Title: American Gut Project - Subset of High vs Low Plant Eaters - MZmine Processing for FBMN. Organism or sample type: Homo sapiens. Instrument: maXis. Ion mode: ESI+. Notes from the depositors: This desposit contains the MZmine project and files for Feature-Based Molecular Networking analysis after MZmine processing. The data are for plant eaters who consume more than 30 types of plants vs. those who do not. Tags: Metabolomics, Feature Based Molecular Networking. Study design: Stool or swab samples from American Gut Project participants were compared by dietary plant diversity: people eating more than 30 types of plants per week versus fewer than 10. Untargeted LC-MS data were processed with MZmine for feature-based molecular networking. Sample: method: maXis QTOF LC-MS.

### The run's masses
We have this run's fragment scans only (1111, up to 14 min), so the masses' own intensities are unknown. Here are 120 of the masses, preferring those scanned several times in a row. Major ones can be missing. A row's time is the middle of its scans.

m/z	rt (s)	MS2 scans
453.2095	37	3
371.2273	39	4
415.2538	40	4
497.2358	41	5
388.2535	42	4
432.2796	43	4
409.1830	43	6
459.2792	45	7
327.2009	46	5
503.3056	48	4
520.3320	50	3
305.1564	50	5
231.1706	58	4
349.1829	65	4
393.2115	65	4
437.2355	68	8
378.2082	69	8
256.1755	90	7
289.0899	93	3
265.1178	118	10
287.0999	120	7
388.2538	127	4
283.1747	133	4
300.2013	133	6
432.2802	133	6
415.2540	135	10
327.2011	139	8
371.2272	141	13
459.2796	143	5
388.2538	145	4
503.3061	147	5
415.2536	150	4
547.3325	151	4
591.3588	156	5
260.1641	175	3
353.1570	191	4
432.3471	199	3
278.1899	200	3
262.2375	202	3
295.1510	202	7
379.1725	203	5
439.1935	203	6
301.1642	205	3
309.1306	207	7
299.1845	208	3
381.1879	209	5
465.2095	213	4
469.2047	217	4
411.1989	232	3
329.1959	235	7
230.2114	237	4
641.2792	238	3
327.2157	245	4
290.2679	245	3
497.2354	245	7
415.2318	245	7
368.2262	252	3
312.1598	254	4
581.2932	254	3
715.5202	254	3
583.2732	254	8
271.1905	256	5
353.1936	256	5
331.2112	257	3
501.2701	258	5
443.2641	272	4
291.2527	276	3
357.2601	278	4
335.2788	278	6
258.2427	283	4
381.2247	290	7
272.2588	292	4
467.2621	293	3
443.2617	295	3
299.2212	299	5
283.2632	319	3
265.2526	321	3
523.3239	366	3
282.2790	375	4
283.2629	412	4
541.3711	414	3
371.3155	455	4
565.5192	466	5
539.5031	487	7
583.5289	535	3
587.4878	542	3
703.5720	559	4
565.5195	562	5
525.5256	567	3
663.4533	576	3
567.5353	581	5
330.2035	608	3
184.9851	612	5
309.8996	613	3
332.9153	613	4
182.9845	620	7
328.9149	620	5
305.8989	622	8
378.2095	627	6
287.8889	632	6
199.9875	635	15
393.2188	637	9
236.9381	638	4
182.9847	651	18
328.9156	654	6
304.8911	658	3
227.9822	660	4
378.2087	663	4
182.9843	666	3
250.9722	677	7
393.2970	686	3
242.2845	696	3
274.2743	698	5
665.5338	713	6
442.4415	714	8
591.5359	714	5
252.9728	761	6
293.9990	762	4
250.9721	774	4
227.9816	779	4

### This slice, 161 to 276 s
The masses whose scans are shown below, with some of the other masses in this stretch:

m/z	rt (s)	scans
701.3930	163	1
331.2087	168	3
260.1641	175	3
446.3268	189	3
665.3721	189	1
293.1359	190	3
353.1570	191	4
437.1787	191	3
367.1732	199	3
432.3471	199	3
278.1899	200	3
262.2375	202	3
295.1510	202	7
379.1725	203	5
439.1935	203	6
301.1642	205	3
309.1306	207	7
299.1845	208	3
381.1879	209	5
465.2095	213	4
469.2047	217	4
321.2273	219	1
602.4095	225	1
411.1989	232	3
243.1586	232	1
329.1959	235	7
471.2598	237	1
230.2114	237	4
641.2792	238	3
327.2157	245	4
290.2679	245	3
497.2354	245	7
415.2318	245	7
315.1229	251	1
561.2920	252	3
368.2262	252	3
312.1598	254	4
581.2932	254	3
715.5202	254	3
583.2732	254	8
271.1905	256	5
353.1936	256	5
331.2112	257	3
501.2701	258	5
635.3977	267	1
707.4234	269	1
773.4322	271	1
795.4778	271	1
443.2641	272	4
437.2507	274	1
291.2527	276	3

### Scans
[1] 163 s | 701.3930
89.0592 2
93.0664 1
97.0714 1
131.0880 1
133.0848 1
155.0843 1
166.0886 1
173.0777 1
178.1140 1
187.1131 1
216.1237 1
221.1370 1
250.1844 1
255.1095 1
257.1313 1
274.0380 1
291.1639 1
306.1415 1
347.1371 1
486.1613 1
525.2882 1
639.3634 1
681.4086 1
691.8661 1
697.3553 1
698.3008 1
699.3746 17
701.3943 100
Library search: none. Formula: undetermined. By mass alone: 133.0848 C6H13O3+, 89.0592 C4H9O2+.

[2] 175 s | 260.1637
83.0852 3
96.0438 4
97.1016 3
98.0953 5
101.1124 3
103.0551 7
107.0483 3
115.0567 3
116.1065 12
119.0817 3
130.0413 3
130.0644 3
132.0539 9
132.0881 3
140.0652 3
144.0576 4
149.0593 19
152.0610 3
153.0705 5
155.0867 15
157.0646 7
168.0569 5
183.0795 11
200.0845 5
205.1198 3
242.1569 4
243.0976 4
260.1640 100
Likely formula C16H21NO2 ([M+H]+, ion C16H22NO2+).

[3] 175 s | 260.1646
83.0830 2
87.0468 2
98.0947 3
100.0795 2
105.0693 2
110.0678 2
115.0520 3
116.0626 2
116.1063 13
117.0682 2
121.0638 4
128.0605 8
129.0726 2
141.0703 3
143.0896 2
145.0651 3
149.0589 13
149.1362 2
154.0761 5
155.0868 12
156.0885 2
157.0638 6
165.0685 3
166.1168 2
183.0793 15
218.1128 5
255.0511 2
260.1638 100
Likely formula C16H21NO2 ([M+H]+, ion C16H22NO2+). Likely class: Naphthalenes.

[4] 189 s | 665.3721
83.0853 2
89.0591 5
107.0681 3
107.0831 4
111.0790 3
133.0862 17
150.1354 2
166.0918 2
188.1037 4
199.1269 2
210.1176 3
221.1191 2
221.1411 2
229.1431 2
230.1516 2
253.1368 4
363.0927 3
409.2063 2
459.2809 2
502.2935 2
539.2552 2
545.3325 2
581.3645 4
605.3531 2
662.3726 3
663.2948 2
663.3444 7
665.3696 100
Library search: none. Formula: undetermined. By mass alone: 89.0591 C4H9O2+, 83.0853 C6H11+. Often a marker: 89.0591 (polyethylene glycol unit); isomers are possible.

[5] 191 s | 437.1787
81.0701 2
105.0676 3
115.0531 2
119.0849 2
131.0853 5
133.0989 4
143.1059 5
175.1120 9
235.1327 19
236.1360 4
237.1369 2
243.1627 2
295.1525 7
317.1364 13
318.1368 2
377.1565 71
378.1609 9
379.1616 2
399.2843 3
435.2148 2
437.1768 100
Likely formula C20H30O9 ([M+Na]+, ion C20H30NaO9+). Likely class: Carboxylic acids and derivatives.
Ranked candidates for C20H30O9 [M+Na]+:
- C=C(CCOC(C)=O)CC1CC(OC(C)=O)C(OC(C)=O)C(CCOC(C)=O)O1, p=11%
- CC(=O)OC(C)CC(CC(CC1CC2CC(CC(=O)O2)O1)OC(C)=O)OC(C)=O (in silico), p=9%
- CC(=O)OC(C)CC(CC(CC1CC(OC(C)=O)C=CO1)OC(C)=O)OC(C)=O (in silico), p=5%
- C=CC(CC(COC(C)=O)OC(C)=O)OC(C=C)CC(COC(C)=O)OC(C)=O, p=4%
- none of these, p=71%

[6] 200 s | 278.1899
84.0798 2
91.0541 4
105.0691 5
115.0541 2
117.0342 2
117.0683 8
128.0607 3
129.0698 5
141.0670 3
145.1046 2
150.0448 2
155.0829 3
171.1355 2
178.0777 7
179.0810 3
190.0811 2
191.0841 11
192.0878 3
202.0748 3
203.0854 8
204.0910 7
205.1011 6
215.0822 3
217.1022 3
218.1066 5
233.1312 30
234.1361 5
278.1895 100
The ion is C20H24N+. A better scan would help confirm this.

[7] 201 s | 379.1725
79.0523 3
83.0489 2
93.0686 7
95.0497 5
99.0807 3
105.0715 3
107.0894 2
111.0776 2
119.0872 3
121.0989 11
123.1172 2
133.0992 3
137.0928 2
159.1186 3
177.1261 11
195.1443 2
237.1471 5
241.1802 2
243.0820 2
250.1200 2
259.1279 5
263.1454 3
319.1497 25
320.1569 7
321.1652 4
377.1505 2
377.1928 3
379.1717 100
The ion is C18H28NaO7+.

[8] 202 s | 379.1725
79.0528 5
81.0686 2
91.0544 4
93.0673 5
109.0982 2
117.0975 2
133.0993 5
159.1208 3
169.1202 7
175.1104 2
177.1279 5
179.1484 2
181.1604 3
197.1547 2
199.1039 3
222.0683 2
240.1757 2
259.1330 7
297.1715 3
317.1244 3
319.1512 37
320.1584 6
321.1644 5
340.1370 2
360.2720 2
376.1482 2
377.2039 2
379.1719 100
The ion is C18H28NaO7+.

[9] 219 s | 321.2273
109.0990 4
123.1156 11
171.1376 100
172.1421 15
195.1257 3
[M+H]+ of C16H32O6; a weak lead is 2-[2-[2-(2-hydroxyethoxy)ethoxy]ethoxy]ethyl octanoate, CCCCCCCC(=O)OCCOCCOCCOCCO or something close to it. Likely class: Fatty Acyls.
Ranked candidates for C16H32O6 [M+H]+:
- 2-[2-[2-(2-hydroxyethoxy)ethoxy]ethoxy]ethyl octanoate, CCCCCCCC(=O)OCCOCCOCCOCCO, p=39%
- none of these, p=61%

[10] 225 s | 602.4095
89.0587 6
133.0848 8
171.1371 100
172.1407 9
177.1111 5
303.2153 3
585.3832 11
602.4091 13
Tentatively CCCCCCCC(=O)OCCOCCOCCOCCOCCOCCOCCOCCOCCOCCO (C28H56O12, [M+NH4]+).
Ranked candidates for C28H56O12 [M+NH4]+:
- CCCCCCCC(=O)OCCOCCOCCOCCOCCOCCOCCOCCOCCOCCO, p=59%
- CCCCC(CC)C(=O)OCCOCCOCCOCCOCCOCCOCCOCCOCCOCCO, p=19%
- none of these, p=22%

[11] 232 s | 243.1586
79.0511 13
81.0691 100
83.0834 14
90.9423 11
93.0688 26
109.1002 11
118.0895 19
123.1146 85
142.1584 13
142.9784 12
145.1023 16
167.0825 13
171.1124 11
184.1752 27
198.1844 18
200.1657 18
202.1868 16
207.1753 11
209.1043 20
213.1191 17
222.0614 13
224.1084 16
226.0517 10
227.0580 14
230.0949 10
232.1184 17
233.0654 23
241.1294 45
Tentative composition C13H23O4+. Much of the strong signal is not assigned to this ion.

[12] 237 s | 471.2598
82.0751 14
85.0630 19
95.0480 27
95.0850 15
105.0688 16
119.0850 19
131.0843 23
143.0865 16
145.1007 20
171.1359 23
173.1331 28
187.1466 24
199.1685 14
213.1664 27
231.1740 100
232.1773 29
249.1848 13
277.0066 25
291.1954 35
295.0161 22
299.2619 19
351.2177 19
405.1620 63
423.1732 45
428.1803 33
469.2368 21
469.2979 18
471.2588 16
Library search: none. Formula: undetermined. Mass differences fit C6H12O6 to 291.1954. By mass alone: 145.1007 C11H13+, 131.0843 C10H11+, 119.0850 C9H11+, 105.0688 C8H9+, 95.0850 C7H11+.

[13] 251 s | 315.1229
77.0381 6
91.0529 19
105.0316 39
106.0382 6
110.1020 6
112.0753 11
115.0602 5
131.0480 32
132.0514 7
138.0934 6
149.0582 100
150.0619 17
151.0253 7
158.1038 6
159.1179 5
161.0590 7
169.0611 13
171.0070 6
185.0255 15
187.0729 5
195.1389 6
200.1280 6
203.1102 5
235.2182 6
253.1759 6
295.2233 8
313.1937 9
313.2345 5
Likely formula C18H18O5 ([M+H]+, ion C18H19O5+).
Ranked candidates for C18H18O5 [M+H]+:
- Diethylene glycol dibenzoate, O=C(OCCOCCOC(=O)c1ccccc1)c1ccccc1, p=32%
- none of these, p=68%

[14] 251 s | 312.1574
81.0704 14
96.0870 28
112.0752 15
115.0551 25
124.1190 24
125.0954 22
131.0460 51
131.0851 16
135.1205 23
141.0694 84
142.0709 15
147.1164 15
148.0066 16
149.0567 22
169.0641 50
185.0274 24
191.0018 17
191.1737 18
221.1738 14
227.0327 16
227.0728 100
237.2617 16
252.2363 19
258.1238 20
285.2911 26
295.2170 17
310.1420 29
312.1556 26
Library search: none. Formula: undetermined. Mass differences fit 3 H2O to 258.1238. By mass alone: 147.1164 C11H15+, 141.0694 C11H9+, 131.0851 C10H11+, 125.0954 C8H13O+, 112.0752 C6H10NO+.

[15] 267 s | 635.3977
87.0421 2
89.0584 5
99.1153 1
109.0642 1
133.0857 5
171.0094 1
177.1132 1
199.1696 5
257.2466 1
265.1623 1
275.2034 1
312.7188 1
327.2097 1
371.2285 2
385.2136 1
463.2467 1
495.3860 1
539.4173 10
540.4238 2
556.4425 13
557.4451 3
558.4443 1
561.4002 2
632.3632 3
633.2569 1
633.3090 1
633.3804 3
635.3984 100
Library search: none. Formula: undetermined. By mass alone: 109.0642 C7H9O+.

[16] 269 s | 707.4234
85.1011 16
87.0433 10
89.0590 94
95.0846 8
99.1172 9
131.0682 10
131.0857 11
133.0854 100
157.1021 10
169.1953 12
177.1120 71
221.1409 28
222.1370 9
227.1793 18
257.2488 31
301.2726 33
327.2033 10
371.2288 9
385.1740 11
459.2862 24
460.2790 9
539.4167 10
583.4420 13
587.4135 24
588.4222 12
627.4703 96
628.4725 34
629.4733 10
[M+H]+ of C32H66O14S; a weak lead is CCCCCCCCCCCCOCCOCCOCCOCCOCCOCCOCCOCCOCCOCCOS(=O)(=O)O or something close to it. Another ion of the same compound would help confirm this.

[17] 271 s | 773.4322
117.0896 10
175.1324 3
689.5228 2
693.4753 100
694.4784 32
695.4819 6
Tentative composition C34H70NaO15S+. Another ion of the same compound would help confirm this.

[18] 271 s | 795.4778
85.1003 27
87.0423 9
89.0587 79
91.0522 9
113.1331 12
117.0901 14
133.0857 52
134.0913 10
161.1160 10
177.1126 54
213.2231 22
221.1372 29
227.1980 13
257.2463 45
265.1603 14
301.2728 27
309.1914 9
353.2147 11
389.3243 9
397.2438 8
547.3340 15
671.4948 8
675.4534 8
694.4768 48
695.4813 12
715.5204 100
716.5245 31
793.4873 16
Tentative composition C36H75O16S+.

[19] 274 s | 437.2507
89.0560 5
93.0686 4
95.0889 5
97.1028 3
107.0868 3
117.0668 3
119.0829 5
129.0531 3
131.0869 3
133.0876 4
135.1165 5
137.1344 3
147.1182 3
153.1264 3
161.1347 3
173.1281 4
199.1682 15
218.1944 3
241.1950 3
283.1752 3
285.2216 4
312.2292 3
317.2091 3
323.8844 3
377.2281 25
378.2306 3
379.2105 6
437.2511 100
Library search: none. Formula: undetermined. Mass differences fit C2H4O2 to 377.2281. By mass alone: 153.1264 C10H17O+, 135.1165 C10H15+.

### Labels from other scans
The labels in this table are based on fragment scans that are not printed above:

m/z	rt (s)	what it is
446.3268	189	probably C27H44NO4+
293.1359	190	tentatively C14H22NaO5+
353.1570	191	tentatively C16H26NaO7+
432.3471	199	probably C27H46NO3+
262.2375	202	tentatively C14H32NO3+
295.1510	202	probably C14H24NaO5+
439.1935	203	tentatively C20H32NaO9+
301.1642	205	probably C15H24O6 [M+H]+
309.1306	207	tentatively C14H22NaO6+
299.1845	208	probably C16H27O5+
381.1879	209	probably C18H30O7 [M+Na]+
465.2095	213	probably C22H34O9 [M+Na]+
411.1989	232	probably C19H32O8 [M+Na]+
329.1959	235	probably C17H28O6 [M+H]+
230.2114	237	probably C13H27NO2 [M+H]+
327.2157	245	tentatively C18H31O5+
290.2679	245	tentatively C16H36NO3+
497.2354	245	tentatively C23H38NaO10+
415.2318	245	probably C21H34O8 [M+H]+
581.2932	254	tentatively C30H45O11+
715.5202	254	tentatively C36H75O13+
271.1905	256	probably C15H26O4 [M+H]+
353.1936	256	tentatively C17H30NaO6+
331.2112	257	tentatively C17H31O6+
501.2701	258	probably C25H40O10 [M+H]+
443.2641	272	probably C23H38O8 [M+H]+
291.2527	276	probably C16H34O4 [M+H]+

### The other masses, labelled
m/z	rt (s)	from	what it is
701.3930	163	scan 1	no label
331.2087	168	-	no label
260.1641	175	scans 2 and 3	probably C16H21NO2 [M+H]+
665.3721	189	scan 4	no label
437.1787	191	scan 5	probably C20H30O9 [M+Na]+
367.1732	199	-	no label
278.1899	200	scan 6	probably C20H24N+
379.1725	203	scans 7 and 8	C18H28NaO7+
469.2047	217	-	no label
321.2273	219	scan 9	tentatively 2-[2-[2-(2-hydroxyethoxy)ethoxy]ethoxy]ethyl octanoate or an isomer, C16H32O6 [M+H]+, usually a lab contaminant
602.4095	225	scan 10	tentatively CCCCCCCC(=O)OCCOCCOCCOCCOCCOCCOCCOCCOCCOCCO, C28H56O12 [M+NH4]+, usually a lab contaminant
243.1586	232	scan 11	tentatively C13H23O4+ (the spectrum may be mixed)
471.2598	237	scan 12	no label
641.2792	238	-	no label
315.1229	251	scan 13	probably C18H18O5 [M+H]+
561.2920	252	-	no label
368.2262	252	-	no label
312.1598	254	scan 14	no label
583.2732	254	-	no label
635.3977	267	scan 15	no label
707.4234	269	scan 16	tentatively CCCCCCCCCCCCOCCOCCOCCOCCOCCOCCOCCOCCOCCOCCOS(=O)(=O)O or an isomer, C32H66O14S [M+H]+, usually a lab contaminant
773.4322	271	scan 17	tentatively C34H70NaO15S+
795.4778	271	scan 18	tentatively C36H75O16S+
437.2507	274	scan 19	no label